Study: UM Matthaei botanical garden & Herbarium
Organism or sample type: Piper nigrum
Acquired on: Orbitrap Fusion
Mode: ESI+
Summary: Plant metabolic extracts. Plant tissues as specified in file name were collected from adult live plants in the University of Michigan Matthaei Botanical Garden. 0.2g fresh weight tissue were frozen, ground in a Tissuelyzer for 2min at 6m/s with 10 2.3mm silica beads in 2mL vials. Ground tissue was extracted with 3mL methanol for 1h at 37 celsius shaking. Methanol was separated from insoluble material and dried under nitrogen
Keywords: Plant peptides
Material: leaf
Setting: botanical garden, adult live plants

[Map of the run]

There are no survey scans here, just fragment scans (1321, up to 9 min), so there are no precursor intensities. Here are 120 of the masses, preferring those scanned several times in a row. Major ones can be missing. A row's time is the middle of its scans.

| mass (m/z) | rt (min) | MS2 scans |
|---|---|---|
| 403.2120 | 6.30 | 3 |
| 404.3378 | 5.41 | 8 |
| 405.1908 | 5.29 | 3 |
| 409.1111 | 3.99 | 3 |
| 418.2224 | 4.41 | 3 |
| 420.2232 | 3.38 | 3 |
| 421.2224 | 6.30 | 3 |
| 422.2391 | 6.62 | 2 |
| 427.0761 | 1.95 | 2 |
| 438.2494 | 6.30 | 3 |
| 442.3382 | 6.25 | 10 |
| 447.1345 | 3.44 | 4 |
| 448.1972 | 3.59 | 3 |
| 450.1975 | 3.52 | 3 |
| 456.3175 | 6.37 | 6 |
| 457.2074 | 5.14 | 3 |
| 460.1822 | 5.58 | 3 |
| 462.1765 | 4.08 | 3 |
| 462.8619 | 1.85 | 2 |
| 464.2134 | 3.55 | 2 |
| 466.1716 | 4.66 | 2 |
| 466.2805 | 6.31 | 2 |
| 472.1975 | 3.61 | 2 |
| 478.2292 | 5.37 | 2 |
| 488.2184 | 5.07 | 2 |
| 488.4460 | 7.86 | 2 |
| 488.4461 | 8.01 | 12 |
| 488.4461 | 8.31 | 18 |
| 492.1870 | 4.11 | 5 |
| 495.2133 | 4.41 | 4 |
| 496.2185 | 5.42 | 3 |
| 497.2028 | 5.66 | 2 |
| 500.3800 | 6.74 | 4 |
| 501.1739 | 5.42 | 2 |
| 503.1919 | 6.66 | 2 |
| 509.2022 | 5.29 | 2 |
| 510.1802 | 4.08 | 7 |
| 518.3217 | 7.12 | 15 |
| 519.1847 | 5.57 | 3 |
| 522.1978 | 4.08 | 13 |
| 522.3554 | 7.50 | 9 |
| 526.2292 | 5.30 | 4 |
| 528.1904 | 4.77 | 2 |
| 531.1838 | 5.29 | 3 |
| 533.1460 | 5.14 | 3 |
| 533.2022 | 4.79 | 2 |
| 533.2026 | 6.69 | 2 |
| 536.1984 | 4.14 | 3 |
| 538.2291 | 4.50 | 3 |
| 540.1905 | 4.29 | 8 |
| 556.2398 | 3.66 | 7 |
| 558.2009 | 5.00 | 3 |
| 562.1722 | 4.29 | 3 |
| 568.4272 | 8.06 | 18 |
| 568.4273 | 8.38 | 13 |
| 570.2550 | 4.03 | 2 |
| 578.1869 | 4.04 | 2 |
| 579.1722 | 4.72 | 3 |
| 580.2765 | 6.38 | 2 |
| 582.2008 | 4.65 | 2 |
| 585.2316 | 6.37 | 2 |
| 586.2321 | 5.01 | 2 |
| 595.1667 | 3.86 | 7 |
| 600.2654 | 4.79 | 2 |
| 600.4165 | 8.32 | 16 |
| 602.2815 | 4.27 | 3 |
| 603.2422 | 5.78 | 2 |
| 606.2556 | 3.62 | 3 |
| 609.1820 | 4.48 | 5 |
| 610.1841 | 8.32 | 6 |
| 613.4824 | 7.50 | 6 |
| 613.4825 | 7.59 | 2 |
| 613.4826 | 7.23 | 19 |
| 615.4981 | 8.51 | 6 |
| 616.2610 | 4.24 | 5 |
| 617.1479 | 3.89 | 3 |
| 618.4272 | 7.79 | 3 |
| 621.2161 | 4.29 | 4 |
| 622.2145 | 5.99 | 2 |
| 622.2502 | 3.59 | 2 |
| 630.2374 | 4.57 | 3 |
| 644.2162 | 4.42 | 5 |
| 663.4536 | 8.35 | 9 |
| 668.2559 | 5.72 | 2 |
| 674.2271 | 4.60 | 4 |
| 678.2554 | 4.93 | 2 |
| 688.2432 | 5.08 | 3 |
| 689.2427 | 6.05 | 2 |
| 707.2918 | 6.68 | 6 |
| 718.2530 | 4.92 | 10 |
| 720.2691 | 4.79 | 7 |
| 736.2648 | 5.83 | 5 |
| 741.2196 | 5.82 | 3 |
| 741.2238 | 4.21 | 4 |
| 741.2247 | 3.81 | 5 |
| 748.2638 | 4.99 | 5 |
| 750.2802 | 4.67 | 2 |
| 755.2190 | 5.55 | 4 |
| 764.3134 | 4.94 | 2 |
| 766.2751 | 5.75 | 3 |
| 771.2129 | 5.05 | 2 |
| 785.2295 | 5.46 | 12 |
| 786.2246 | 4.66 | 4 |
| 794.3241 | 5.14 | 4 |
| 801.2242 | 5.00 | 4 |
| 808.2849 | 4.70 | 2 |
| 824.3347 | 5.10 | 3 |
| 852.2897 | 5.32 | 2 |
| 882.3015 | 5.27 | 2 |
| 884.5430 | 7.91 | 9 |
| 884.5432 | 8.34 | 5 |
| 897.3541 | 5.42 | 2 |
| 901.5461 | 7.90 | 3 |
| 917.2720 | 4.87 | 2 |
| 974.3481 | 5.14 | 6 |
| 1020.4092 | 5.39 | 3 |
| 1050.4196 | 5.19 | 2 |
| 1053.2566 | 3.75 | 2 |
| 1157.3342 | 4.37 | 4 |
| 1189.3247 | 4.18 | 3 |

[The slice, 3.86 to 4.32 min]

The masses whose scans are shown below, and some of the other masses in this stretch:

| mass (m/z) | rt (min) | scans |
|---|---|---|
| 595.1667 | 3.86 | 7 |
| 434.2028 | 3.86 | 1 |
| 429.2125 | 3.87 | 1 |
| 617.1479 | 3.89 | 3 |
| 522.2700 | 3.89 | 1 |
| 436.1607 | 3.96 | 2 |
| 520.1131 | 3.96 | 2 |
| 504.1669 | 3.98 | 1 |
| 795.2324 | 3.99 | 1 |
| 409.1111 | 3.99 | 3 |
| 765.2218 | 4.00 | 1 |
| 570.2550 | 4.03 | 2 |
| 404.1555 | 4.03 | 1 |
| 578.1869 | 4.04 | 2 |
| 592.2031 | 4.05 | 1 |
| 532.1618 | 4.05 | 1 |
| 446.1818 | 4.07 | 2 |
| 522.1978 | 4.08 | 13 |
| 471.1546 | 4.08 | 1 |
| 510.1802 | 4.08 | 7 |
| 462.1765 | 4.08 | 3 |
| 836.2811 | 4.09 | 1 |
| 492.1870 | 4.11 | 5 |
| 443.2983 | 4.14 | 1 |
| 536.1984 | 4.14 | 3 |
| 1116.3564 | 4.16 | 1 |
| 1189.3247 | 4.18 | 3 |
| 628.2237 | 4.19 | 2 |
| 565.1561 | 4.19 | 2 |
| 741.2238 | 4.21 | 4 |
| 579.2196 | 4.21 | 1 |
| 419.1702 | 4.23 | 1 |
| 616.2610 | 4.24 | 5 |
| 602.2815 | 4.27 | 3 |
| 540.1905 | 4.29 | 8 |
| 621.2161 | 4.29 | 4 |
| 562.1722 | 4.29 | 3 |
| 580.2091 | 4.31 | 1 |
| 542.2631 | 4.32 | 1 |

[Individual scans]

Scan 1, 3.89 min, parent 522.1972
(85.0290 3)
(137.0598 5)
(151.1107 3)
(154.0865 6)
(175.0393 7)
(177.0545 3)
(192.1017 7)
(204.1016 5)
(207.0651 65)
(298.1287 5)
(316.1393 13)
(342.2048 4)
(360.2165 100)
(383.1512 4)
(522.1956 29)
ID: Ion formula probably C25H32NO11+. This ion alone may not settle the call. Confidence 0.59.

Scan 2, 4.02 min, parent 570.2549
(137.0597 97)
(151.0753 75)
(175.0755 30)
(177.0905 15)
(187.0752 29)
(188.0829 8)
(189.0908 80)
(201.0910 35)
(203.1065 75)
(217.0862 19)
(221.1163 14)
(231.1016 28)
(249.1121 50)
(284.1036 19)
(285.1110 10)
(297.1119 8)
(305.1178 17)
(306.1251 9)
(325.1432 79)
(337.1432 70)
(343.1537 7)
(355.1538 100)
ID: Assigned ions: 189.0908 C12H13O2+, 151.0753 C9H11O2+, 137.0597 C8H9O2+. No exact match. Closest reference: Phillyrin, COc1ccc(C2OCC3C(c4ccc(OC5OC(CO)C(O)C(O)C5O)c(OC)c4)OCC23)cc1OC ([M+NH4]+ 552.2439), shifted by +18.0106 (+H2O). Ion formula C27H40NO12+. Treat the relationship as a lead only.

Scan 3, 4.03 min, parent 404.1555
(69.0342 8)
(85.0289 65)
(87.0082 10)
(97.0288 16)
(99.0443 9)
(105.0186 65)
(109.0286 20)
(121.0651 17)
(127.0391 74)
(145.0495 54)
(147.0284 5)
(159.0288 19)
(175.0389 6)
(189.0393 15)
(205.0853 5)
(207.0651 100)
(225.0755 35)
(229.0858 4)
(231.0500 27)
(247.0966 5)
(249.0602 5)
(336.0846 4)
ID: Tentatively O=C(O)CC(=O)OCC1OC(OCCc2ccc(O)cc2)C(O)C(O)C1O or a related isomer (C17H22O10, [M+NH4]+). Confidence 0.51.
Candidates for C17H22O10 [M+NH4]+, with the chance of each: O=C(O)CC(=O)OCC1OC(OCCc2ccc(O)cc2)C(O)C(O)C1O, p=0.23 | O=C(O)CC(=O)OCC1OC(Oc2ccc(CCO)cc2)C(O)C(O)C1O (in silico), p=0.04 | something else, p=0.73

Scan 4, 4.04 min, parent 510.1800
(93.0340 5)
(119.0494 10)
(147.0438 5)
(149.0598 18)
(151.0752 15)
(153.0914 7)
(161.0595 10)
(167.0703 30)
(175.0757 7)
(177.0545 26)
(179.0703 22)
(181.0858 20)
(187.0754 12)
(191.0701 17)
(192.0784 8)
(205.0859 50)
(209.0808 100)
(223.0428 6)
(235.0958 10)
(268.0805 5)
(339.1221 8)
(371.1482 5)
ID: Assigned ions: 209.0808 C11H13O4+, 205.0859 C12H13O3+. Ion formula probably C24H32NO9S+. Confidence 0.79.

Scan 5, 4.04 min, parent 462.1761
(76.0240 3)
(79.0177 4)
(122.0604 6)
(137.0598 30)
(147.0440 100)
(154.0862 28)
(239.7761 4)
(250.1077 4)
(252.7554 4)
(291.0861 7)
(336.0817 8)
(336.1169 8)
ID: Peaks explained: 291.0861 C15H15O6+, 154.0862 C8H12NO2+, 147.0440 C9H7O2+, 137.0598 C8H9O2+. Ion C23H28NO9+, likely [M+H]+ of C23H27NO9; structure open. Confidence 0.95. Class: Cinnamic acids and derivatives.
Candidates for C23H27NO9 [M+H]+, with the chance of each: NCCc1ccc(OC2OC(COC(=O)C=Cc3ccc(O)cc3)C(O)C(O)C2O)c(O)c1 (in silico), p=0.05 | NCCc1ccc(O)c(OC2OC(COC(=O)C=Cc3ccc(O)cc3)C(O)C(O)C2O)c1 (in silico), p=0.05 | something else, p=0.90

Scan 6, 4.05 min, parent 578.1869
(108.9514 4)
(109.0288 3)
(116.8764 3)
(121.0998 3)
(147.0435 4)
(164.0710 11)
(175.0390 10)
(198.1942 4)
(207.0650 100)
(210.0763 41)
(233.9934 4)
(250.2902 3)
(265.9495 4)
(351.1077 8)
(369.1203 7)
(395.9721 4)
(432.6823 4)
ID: Fragment formulas: 210.0763 C10H12NO4+, 207.0650 C11H11O4+, 175.0390 C10H7O3+, 164.0710 C9H10NO2+. Ion C27H32NO13+, likely [M+H]+ of C27H31NO13; structure open. Confidence 0.97. Class: Organooxygen compounds.

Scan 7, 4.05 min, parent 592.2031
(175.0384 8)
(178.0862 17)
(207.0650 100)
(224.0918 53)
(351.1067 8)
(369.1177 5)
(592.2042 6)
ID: Assigned product ions: 224.0918 C11H14NO4+, 207.0650 C11H11O4+, 178.0862 C10H12NO2+, 175.0384 C10H7O3+. Ion C28H34NO13+, likely [M+H]+ of C28H33NO13; structure open. Confidence 0.99. Class: Organooxygen compounds.

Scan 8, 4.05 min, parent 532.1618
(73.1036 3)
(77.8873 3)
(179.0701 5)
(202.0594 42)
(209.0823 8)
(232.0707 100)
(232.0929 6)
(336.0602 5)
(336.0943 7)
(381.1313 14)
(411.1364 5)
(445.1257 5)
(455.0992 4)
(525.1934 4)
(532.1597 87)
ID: Assigned product ions: 381.1313 C20H22NaO6+, 209.0823 C11H13O4+, 179.0701 C10H11O3+. Ion C24H31NNaO9S+, likely [M+Na]+ of C24H31NO9S; structure open. Confidence 0.91.
Candidates for C24H31NO9S [M+Na]+, with the chance of each: COc1cc(C(SCC(N)C(=O)O)C(CO)Oc2c(OC)cc(C=CCO)cc2OC)ccc1O (in silico), p=0.21 | something else, p=0.79

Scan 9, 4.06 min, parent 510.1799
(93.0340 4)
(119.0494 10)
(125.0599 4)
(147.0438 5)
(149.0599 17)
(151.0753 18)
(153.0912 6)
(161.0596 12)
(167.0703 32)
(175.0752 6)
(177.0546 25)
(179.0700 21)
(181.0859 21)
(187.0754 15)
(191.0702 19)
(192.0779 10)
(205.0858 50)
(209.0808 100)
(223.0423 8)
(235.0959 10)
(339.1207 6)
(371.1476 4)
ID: Comes out with scan 8, and together they fit one molecule, C24H31NO9S, as [M+Na]+ there and [M+H]+ here. So this ion is probably C24H32NO9S+.

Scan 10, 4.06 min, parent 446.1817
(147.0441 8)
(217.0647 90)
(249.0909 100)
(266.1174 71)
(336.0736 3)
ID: Assigned product ions: 266.1174 C17H16NO2+, 249.0909 C17H13O2+, 217.0647 C16H9O+. Ion C23H28NO8+, likely [M+H]+ of C23H27NO8; structure open. Confidence 0.82.

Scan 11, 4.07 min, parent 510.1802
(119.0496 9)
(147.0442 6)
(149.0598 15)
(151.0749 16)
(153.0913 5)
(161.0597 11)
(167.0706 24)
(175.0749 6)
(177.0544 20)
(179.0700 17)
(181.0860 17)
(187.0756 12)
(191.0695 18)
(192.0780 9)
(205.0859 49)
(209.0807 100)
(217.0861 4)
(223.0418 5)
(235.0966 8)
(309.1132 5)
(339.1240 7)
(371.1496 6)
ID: Appears at about the same time as scan 8, and the two masses fit one molecule, C24H31NO9S, as [M+Na]+ there and [M+H]+ here. That would make the ion C24H32NO9S+.

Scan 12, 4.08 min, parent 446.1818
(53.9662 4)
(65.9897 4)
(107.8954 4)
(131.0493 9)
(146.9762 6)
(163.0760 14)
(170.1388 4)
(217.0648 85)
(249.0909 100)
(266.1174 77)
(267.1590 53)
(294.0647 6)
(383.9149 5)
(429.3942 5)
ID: Peaks explained: 267.1590 C15H23O4+, 266.1174 C17H16NO2+, 249.0909 C17H13O2+, 217.0648 C16H9O+. Ion C23H28NO8+, likely [M+H]+ of C23H27NO8; structure open. Confidence 0.79. Class: Aporphines.

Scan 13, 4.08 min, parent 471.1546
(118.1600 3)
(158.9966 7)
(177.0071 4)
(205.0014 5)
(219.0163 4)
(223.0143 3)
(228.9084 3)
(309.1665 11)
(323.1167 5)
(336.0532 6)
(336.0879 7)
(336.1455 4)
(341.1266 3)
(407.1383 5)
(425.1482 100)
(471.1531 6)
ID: Ranked ion formulas (unconfirmed): C19H27N4O8S+ 0.16. Neutral losses: CH2O2 to 425.1482.

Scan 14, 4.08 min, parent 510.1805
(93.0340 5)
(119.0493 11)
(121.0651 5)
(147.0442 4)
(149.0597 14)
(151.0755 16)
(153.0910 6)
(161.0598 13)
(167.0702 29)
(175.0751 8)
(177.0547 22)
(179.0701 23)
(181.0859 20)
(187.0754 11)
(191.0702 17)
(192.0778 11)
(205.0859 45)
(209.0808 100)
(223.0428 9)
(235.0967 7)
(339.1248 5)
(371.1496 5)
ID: Elutes with scan 8, and the two masses fit one molecule, C24H31NO9S, as [M+Na]+ there and [M+H]+ here. That would make the ion C24H32NO9S+.

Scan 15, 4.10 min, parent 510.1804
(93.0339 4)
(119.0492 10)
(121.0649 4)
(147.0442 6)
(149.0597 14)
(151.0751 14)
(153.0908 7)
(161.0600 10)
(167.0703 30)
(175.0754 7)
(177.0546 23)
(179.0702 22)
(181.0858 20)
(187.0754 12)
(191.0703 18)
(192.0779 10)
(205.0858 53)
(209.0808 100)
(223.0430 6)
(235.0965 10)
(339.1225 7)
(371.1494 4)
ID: Comes out with scan 8, and together they fit one molecule, C24H31NO9S, as [M+Na]+ there and [M+H]+ here. The ion is then C24H32NO9S+.

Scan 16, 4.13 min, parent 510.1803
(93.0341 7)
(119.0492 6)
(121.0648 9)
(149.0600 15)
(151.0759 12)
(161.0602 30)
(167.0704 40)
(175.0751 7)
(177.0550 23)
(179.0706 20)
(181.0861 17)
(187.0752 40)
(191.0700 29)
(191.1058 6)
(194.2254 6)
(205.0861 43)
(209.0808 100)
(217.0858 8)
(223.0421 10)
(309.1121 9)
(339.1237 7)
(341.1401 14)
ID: Elutes with scan 8, and together they fit one molecule, C24H31NO9S, as [M+Na]+ there and [M+H]+ here. The ion is then C24H32NO9S+.

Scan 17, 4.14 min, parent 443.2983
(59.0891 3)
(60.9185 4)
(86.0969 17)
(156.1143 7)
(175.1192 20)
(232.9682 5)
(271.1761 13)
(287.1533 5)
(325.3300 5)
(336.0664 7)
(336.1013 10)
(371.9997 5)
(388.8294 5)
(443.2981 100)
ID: Assigned ions: 271.1761 C12H23N4O3+, 175.1192 C6H15N4O2+, 86.0969 C5H12N+. Ion C20H39N6O5+, likely [M+H]+ of C20H38N6O5; structure open. Confidence 0.76.

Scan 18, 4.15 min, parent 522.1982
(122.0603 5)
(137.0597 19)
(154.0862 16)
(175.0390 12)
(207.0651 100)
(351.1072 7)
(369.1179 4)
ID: Assigned ions: 207.0651 C11H11O4+, 175.0390 C10H7O3+, 154.0862 C8H12NO2+, 137.0597 C8H9O2+. Ion C25H32NO11+, likely [M+H]+ of C25H31NO11; structure open. Confidence 0.99.
Candidates for C25H31NO11 [M+H]+, with the chance of each: COc1cc(C=CC(=O)OCC2OC(Oc3cc(CCN)ccc3O)C(O)C(O)C2O)cc(OC)c1O (in silico), p=0.13 | something else, p=0.87

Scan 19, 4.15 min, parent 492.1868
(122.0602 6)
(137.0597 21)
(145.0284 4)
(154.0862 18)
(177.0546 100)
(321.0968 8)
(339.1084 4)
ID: Assigned ions: 177.0546 C10H9O3+, 154.0862 C8H12NO2+, 137.0597 C8H9O2+. Ion C24H30NO10+, likely [M+H]+ of C24H29NO10; structure open. Confidence 0.95.

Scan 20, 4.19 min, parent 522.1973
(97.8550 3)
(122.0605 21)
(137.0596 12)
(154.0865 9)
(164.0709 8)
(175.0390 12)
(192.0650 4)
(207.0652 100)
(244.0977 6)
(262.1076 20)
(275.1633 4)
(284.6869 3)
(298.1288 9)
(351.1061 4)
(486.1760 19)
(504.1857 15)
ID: Peaks explained: 504.1857 C25H30NO10+, 486.1760 C25H28NO9+, 262.1076 C14H16NO4+, 207.0652 C11H11O4+, 137.0596 C8H9O2+, 122.0605 C7H8NO+. The ion is C25H32NO11+. Confidence 1.00.

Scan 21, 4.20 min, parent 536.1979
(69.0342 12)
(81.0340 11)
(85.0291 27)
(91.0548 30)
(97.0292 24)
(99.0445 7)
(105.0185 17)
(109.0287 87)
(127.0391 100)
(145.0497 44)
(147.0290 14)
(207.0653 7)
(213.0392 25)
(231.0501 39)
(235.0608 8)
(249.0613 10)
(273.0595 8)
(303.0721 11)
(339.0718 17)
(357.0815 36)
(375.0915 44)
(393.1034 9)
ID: Ion C22H34NO14+, likely [M+NH4]+ of C22H30O14; structure open. Confidence 0.99.
Candidates for C22H30O14 [M+NH4]+, with the chance of each: O=C(O)CC(=O)OCC1OC(OCC2OC(OCc3ccccc3)C(O)C(O)C2O)C(O)C(O)C1O (in silico), p=0.18 | something else, p=0.82

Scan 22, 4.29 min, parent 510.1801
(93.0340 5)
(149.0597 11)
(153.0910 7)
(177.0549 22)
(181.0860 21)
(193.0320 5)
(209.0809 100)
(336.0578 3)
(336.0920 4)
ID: This mass peaks at the same time as that of scan 8, and together they fit one molecule, C24H31NO9S, as [M+Na]+ there and [M+H]+ here. That would make the ion C24H32NO9S+.

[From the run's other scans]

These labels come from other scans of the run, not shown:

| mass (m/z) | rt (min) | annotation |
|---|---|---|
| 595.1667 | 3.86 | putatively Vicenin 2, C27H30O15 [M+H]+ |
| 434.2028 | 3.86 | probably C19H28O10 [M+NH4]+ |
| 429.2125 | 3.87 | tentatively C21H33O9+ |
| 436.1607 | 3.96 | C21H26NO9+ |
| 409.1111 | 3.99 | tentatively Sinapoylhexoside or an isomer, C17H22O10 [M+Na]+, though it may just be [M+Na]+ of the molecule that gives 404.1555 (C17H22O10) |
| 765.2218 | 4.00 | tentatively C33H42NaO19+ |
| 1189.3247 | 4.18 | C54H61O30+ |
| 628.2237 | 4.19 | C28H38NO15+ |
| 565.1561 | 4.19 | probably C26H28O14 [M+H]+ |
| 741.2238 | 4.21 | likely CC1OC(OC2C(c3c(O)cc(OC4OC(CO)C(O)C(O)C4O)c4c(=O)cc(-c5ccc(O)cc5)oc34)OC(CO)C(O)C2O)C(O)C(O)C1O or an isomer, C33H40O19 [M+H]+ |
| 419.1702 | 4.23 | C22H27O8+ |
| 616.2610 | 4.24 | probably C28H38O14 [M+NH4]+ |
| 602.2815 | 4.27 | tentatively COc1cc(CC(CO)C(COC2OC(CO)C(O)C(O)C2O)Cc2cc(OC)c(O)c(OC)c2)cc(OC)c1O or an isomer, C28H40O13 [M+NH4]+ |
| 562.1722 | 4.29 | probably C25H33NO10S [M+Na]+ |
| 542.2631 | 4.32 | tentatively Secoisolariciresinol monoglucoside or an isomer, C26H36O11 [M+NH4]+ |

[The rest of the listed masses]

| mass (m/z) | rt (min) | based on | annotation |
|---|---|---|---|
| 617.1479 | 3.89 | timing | probably [M+Na]+ of the molecule that gives 595.1667 (putatively Vicenin 2) |
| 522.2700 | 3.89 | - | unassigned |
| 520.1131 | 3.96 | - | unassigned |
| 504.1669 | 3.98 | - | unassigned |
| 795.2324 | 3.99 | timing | probably [2M+Na]+ of the molecule that gives 404.1555 (C17H22O10) |
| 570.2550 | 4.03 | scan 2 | C27H40NO12+ |
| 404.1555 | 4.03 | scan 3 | tentatively O=C(O)CC(=O)OCC1OC(OCCc2ccc(O)cc2)C(O)C(O)C1O or an isomer, C17H22O10 [M+NH4]+ |
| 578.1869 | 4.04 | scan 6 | probably C27H31NO13 [M+H]+ |
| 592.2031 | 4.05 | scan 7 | probably C28H33NO13 [M+H]+ |
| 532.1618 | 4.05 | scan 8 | probably C24H31NO9S [M+Na]+ |
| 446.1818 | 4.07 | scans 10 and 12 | probably C23H27NO8 [M+H]+ |
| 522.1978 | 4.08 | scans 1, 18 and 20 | probably C25H31NO11 [M+H]+ |
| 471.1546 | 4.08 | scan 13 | unassigned |
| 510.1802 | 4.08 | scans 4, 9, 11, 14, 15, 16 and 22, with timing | probably [M+H]+ of the molecule that gives 532.1618 (C24H31NO9S) |
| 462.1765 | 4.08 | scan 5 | probably C23H27NO9 [M+H]+ |
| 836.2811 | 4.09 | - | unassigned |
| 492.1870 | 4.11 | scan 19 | probably C24H29NO10 [M+H]+ |
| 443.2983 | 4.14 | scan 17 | probably C20H38N6O5 [M+H]+ |
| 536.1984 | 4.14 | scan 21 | probably C22H30O14 [M+NH4]+ |
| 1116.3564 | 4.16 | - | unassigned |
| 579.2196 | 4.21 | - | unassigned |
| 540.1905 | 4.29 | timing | probably [M+H]+ of the molecule that gives 562.1722 (C25H33NO10S) |
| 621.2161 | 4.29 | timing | probably [M+Na]+ of the molecule that gives 616.2610 (C28H38O14) |
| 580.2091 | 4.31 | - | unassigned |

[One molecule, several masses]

- At 3.86 min, 2 masses probably come from one molecule, putatively Vicenin 2 (C27H30O15): 595.1667 [M+H]+ and 617.1479 [M+Na]+.
- At 4.03 min, 2 masses probably come from one molecule, tentatively O=C(O)CC(=O)OCC1OC(OCCc2ccc(O)cc2)C(O)C(O)C1O or an isomer (C17H22O10): 404.1555 [M+NH4]+ and 795.2324 [2M+Na]+.
- At 4.05 min, 2 masses probably come from one molecule, C24H31NO9S: 532.1618 [M+Na]+ and 510.1802 [M+H]+.
- At 4.24 min, 2 masses probably come from one molecule, C28H38O14: 616.2610 [M+NH4]+ and 621.2161 [M+Na]+.
- At 4.29 min, 2 masses probably come from one molecule, C25H33NO10S: 562.1722 [M+Na]+ and 540.1905 [M+H]+.